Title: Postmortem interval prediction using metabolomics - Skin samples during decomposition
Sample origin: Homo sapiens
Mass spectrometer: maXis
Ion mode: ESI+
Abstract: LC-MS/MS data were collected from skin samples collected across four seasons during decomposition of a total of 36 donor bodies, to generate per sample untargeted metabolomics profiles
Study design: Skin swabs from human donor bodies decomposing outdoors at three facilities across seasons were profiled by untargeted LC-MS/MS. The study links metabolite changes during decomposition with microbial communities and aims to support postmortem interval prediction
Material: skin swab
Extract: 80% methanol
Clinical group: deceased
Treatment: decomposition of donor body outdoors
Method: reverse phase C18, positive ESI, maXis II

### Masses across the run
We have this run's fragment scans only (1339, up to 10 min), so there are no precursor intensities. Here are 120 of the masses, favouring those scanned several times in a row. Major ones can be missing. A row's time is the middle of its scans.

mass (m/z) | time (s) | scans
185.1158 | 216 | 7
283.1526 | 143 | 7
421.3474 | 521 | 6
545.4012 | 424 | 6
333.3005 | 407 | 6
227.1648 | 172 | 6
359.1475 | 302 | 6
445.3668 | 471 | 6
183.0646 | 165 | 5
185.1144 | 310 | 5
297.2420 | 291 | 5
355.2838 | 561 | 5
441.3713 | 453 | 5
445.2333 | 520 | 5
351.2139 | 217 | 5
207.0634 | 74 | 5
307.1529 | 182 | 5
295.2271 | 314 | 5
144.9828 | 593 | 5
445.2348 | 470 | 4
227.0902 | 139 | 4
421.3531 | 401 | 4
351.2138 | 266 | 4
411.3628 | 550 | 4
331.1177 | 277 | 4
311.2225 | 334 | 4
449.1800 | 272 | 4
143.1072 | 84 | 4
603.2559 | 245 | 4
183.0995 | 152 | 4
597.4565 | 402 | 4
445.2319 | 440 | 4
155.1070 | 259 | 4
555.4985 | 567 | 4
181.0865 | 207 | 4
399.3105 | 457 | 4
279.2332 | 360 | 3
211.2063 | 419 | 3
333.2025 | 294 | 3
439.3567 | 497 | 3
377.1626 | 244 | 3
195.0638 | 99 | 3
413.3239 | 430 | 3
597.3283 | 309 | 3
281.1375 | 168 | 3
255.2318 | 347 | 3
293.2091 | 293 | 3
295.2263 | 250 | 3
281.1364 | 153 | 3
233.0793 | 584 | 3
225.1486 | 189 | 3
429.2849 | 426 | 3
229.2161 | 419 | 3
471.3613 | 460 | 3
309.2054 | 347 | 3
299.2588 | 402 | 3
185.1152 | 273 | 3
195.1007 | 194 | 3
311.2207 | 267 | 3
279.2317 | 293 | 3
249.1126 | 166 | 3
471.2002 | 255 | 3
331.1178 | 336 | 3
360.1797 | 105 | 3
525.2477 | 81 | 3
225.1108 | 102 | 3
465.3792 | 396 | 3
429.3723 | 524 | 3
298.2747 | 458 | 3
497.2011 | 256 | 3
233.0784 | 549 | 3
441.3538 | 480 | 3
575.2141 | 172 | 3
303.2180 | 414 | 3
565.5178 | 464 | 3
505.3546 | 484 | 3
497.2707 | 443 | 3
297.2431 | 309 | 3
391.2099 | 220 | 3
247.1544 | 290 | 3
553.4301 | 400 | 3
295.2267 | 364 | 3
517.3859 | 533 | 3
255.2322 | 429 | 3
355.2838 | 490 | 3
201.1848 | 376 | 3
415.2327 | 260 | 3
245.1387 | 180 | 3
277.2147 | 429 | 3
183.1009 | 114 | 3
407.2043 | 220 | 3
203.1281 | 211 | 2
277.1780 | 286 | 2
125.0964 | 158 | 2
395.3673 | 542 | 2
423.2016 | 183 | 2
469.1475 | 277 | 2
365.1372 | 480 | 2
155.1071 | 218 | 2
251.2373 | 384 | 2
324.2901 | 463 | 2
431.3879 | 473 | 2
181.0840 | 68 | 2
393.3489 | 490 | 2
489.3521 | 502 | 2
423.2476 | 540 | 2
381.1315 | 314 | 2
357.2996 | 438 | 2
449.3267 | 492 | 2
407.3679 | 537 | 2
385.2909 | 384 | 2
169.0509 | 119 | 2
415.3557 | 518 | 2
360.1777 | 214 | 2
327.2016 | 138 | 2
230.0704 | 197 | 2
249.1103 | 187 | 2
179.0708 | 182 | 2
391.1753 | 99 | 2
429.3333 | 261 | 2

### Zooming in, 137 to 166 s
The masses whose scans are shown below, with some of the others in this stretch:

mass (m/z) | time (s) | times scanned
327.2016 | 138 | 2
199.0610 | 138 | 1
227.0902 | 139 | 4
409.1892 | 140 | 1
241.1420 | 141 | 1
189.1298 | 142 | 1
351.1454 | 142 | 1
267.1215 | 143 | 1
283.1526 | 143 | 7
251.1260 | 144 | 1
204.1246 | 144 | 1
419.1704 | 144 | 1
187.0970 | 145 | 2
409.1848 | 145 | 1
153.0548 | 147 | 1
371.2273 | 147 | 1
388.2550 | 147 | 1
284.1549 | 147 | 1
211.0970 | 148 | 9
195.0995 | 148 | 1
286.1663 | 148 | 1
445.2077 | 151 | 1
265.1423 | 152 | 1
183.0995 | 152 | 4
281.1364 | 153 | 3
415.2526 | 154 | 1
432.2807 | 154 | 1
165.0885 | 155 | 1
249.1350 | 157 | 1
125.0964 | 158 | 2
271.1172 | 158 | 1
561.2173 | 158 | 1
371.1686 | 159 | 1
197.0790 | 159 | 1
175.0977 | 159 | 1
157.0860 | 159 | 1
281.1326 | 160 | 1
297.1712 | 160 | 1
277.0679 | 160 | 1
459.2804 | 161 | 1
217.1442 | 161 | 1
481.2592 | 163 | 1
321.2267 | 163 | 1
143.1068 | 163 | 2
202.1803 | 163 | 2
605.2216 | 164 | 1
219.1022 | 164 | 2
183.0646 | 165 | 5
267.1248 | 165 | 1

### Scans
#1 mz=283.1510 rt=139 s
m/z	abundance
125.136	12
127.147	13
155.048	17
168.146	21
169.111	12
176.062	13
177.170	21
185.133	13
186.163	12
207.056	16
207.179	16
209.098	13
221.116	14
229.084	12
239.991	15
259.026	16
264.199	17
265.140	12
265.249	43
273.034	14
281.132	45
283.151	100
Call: Tentative composition C15H23O5+. A better scan would help confirm this.

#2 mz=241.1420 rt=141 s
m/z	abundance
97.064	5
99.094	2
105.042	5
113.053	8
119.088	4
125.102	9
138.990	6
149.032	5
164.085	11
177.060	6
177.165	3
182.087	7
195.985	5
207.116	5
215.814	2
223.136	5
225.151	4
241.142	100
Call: Tentative composition C13H21O4+. Another ion of the same compound would help confirm this.

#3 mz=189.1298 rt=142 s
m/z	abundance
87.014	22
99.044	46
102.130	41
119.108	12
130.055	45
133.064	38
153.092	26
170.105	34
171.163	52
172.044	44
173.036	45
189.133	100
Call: Losses from the precursor: C3H9N to 130.055. No confident formula. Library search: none.

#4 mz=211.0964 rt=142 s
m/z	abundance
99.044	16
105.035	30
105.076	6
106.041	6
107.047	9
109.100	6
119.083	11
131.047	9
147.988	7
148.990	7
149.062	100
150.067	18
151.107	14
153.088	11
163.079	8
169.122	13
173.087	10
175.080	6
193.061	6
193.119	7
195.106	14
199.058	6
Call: The ion is C11H15O4+. A better scan would help confirm this.

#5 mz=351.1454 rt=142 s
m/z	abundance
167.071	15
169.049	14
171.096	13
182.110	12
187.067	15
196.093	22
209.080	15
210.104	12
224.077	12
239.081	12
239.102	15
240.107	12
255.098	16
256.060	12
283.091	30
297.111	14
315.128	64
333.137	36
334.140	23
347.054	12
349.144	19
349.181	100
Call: Losses from the precursor: H2O to 333.137. No confident formula. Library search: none.

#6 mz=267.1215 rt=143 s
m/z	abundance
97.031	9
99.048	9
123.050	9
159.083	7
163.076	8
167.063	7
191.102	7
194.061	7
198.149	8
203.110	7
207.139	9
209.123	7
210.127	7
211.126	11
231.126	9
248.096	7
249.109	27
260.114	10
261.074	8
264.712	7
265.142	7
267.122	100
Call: Tentative composition C14H19O5+. A better scan would help confirm this.

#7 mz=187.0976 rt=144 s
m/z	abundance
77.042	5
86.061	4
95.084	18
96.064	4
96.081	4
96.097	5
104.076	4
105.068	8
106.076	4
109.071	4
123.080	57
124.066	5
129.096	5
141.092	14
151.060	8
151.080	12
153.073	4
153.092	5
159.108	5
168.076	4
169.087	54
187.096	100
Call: C9H15O4+; most likely C9H14O4 as [M+H]+. No structure assigned. A better scan would help confirm this.
Annotated peaks:
- 95.084 = C7H11+
- 123.080 = C8H11O+
- 141.092 = C8H13O2+
- 169.087 = C9H13O3+
- 187.096 = C9H15O4+ precursor

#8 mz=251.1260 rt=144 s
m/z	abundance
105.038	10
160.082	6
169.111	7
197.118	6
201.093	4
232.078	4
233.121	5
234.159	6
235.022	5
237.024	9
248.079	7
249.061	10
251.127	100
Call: Tentative composition C12H20NaO4+. Another ion of the same compound would help confirm this.

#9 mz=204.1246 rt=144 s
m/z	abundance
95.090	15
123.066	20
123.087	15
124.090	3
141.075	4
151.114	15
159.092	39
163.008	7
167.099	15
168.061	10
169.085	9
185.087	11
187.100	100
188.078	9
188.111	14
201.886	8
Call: Elutes with scan 7, and together they fit one molecule, C9H14O4, as [M+H]+ there and [M+NH4]+ here. That would make the ion C9H18NO4+.

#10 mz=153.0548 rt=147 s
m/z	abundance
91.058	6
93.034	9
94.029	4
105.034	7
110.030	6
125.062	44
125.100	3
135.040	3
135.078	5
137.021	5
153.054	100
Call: C8H9O3+; most likely C8H8O3 as [M+H]+. No structure assigned.

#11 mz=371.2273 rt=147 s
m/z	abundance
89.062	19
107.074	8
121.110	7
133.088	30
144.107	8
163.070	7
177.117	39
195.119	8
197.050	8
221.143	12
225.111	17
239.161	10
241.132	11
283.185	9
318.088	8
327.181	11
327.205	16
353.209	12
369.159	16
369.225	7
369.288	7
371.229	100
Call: Tentative composition C16H35O9+. Some main peaks are unassigned, so the spectrum may be mixed.

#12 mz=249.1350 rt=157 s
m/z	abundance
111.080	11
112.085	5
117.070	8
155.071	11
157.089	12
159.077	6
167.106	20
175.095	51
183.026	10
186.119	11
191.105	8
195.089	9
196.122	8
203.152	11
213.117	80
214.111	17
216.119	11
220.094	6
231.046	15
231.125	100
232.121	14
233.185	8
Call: A weak lead: MG 8:1;O2, C11H20O6, [M+H]+. A better scan would help confirm this.
Annotated peaks:
- 111.080 = C7H11O+
- 117.070 = C9H9+
- 155.071 = C8H11O3+
- 167.106 = C10H15O2+
- 175.095 = C8H15O4+
- 231.125 = C11H19O5+

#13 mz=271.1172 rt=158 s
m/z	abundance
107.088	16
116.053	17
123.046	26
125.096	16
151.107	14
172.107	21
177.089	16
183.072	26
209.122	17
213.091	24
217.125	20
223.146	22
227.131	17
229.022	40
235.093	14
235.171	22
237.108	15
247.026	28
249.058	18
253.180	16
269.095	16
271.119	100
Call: Comes out with scan 12, and the two masses fit one molecule, C11H20O6, as [M+H]+ there and [M+Na]+ here. Without that clue: No confident formula. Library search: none.

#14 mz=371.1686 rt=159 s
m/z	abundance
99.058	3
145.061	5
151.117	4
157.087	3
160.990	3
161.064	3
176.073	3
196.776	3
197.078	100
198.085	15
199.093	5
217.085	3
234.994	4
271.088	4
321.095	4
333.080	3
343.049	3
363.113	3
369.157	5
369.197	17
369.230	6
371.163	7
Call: C16H28NaO8+; most likely C8H14O4 as [2M+Na]+. No structure assigned. Another ion of the same compound would help confirm this.
Annotated peaks:
- 197.078 = C8H14NaO4+
- 199.093 = C8H16NaO4+

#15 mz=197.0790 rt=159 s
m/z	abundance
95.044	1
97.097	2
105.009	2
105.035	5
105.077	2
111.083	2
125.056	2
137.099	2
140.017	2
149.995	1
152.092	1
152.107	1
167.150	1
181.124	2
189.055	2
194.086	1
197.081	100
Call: Appears at about the same time as scan 14, and the two masses fit one molecule, C8H14O4, as [2M+Na]+ there and [M+Na]+ here. So this ion is probably C8H14NaO4+.

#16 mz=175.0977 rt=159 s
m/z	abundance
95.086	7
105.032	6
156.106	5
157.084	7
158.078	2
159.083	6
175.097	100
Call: Appears at about the same time as scan 14, and the two masses fit one molecule, C8H14O4, as [2M+Na]+ there and [M+H]+ here. That would make the ion C8H15O4+.

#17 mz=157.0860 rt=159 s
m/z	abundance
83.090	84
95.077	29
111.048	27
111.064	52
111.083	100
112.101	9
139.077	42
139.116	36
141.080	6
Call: Elutes with scan 14, and the two masses fit one molecule, C8H14O4, as [2M+Na]+ there and [M+H-H2O]+ here. So this ion is probably C8H13O3+.

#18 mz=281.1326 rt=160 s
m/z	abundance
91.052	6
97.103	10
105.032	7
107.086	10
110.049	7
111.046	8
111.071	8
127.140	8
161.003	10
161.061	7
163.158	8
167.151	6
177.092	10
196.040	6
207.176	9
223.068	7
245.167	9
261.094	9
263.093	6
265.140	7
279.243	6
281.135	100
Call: Tentative composition C13H22NaO5+. Another ion of the same compound would help confirm this.

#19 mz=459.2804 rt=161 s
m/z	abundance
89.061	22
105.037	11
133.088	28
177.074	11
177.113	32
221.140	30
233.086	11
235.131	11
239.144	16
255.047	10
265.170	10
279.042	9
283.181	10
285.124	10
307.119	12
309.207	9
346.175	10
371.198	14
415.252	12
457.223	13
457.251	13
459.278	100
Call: The ion is C20H43O11+. A better scan would help confirm this.

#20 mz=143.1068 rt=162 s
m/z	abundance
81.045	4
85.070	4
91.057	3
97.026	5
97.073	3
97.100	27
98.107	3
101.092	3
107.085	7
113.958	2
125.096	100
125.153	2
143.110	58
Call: Losses from the precursor: H2O to 125.096. Formula candidates: C8H15O2+ 0.90. The first would be C8H14O2 as [M+H]+. Under C8H15O2+: fragment formulas: 125.096 C8H13O+, 107.085 C8H11+, 97.100 C7H13+. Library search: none.

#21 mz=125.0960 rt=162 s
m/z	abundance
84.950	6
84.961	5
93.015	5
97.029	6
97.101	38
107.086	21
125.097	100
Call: The ion is C8H13O+. A better scan would help confirm this.
Annotated peaks:
- 97.101 = C7H13+
- 107.086 = C8H11+
- 125.097 = C8H13O+ precursor

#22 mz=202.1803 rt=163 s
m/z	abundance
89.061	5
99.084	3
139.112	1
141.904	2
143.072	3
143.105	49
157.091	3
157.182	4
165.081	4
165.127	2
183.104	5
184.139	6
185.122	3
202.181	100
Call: The ion is C11H24NO2+. A better scan would help confirm this.

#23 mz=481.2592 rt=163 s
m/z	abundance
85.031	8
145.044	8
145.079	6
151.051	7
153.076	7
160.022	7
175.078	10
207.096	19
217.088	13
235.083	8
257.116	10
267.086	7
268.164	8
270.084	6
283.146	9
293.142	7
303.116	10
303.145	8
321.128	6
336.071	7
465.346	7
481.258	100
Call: Tentative composition C20H42NaO11+. Another ion of the same compound would help confirm this.

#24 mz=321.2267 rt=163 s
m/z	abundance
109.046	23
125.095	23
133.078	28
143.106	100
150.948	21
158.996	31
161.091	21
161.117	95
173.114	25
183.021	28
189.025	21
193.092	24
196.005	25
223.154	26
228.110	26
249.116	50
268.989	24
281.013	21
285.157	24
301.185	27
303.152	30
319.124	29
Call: Tentative composition C16H33O6+. Some main peaks are unassigned, so the spectrum may be mixed.

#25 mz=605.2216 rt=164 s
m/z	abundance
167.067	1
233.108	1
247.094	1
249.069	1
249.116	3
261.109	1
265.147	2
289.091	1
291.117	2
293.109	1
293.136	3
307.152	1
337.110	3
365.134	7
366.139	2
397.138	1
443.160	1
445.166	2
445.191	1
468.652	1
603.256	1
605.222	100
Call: [M+Na]+ of C28H38O13; a weak lead is Lyoniresinol 9'-glucoside, COc1cc(C2c3c(cc(OC)c(O)c3OC)CC(CO)C2COC2OC(CO)C(O)C(O)C2O)cc(OC)c1O or something close to it. A better scan would help confirm this.
Annotated peaks:
- 167.067 = C7H12NaO3+
- 261.109 = C13H18NaO4+
- 365.134 = C20H22NaO5+
- 397.138 = C15H25O12+
- 443.160 = C20H27O11+
- 605.222 = C28H38NaO13+ precursor

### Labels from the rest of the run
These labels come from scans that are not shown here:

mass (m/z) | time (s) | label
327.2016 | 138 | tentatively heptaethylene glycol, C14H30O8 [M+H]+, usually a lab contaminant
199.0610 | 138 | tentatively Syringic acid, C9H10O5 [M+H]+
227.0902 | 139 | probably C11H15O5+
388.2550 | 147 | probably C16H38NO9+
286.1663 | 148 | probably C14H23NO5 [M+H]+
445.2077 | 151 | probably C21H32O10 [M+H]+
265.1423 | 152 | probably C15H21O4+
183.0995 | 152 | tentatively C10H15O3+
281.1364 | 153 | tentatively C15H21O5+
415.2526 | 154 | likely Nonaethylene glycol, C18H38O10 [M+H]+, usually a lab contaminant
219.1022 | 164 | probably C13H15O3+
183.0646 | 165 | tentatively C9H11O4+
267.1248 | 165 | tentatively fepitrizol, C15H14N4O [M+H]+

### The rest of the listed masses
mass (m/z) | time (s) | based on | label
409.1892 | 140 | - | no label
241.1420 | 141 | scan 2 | tentatively C13H21O4+
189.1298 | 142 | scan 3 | no label
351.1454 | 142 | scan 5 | no label
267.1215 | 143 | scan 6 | tentatively C14H19O5+
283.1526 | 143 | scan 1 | tentatively C15H23O5+
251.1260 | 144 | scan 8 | tentatively C12H20NaO4+
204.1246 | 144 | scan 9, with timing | probably [M+NH4]+ of the molecule that gives 187.0970 (C9H14O4)
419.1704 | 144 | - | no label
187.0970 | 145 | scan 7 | probably C9H14O4 [M+H]+
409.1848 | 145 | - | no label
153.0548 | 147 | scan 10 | probably C8H8O3 [M+H]+
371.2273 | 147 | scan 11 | tentatively C16H35O9+ (the spectrum may be mixed), in a PEG-type series, so probably a contaminant
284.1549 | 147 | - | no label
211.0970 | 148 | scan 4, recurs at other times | probably C11H15O4+ (perhaps background, or a peak's tail)
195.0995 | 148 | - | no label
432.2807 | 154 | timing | probably [M+NH4]+ of the molecule that gives 415.2526 (likely Nonaethylene glycol), usually a lab contaminant
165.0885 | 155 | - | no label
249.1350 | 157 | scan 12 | tentatively MG 8:1;O2, C11H20O6 [M+H]+
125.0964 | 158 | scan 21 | probably C8H13O+
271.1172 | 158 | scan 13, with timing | probably [M+Na]+ of the molecule that gives 249.1350 (tentatively MG 8:1;O2)
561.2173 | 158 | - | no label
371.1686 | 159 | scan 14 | probably C8H14O4 [2M+Na]+
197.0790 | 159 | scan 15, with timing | probably [M+Na]+ of the molecule that gives 371.1686 (C8H14O4)
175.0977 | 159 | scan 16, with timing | probably [M+H]+ of the molecule that gives 371.1686 (C8H14O4)
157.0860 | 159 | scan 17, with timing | probably [M+H-H2O]+ of the molecule that gives 371.1686 (C8H14O4)
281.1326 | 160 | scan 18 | tentatively C13H22NaO5+
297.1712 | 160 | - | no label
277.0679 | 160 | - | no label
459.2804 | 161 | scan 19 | probably C20H43O11+, in a PEG-type series, so probably a contaminant
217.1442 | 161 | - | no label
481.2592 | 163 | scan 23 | tentatively C20H42NaO11+
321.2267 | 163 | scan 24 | tentatively C16H33O6+ (the spectrum may be mixed)
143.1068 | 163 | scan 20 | no label
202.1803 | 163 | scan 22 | probably C11H24NO2+
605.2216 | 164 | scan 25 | tentatively Lyoniresinol 9'-glucoside or an isomer, C28H38O13 [M+Na]+

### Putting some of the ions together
- At 145 s, 2 masses probably come from one molecule, C9H14O4: 187.0970 [M+H]+ and 204.1246 [M+NH4]+.
- At 154 s, 2 masses probably come from one molecule, likely Nonaethylene glycol (C18H38O10), usually a lab contaminant: 415.2526 [M+H]+ and 432.2807 [M+NH4]+.
- At 157 s, 2 masses probably come from one molecule, tentatively MG 8:1;O2 (C11H20O6): 249.1350 [M+H]+ and 271.1172 [M+Na]+.
- At 159 s, 4 masses probably come from one molecule, C8H14O4: 371.1686 [2M+Na]+, 175.0977 [M+H]+, 197.0790 [M+Na]+ and 157.0860 [M+H-H2O]+.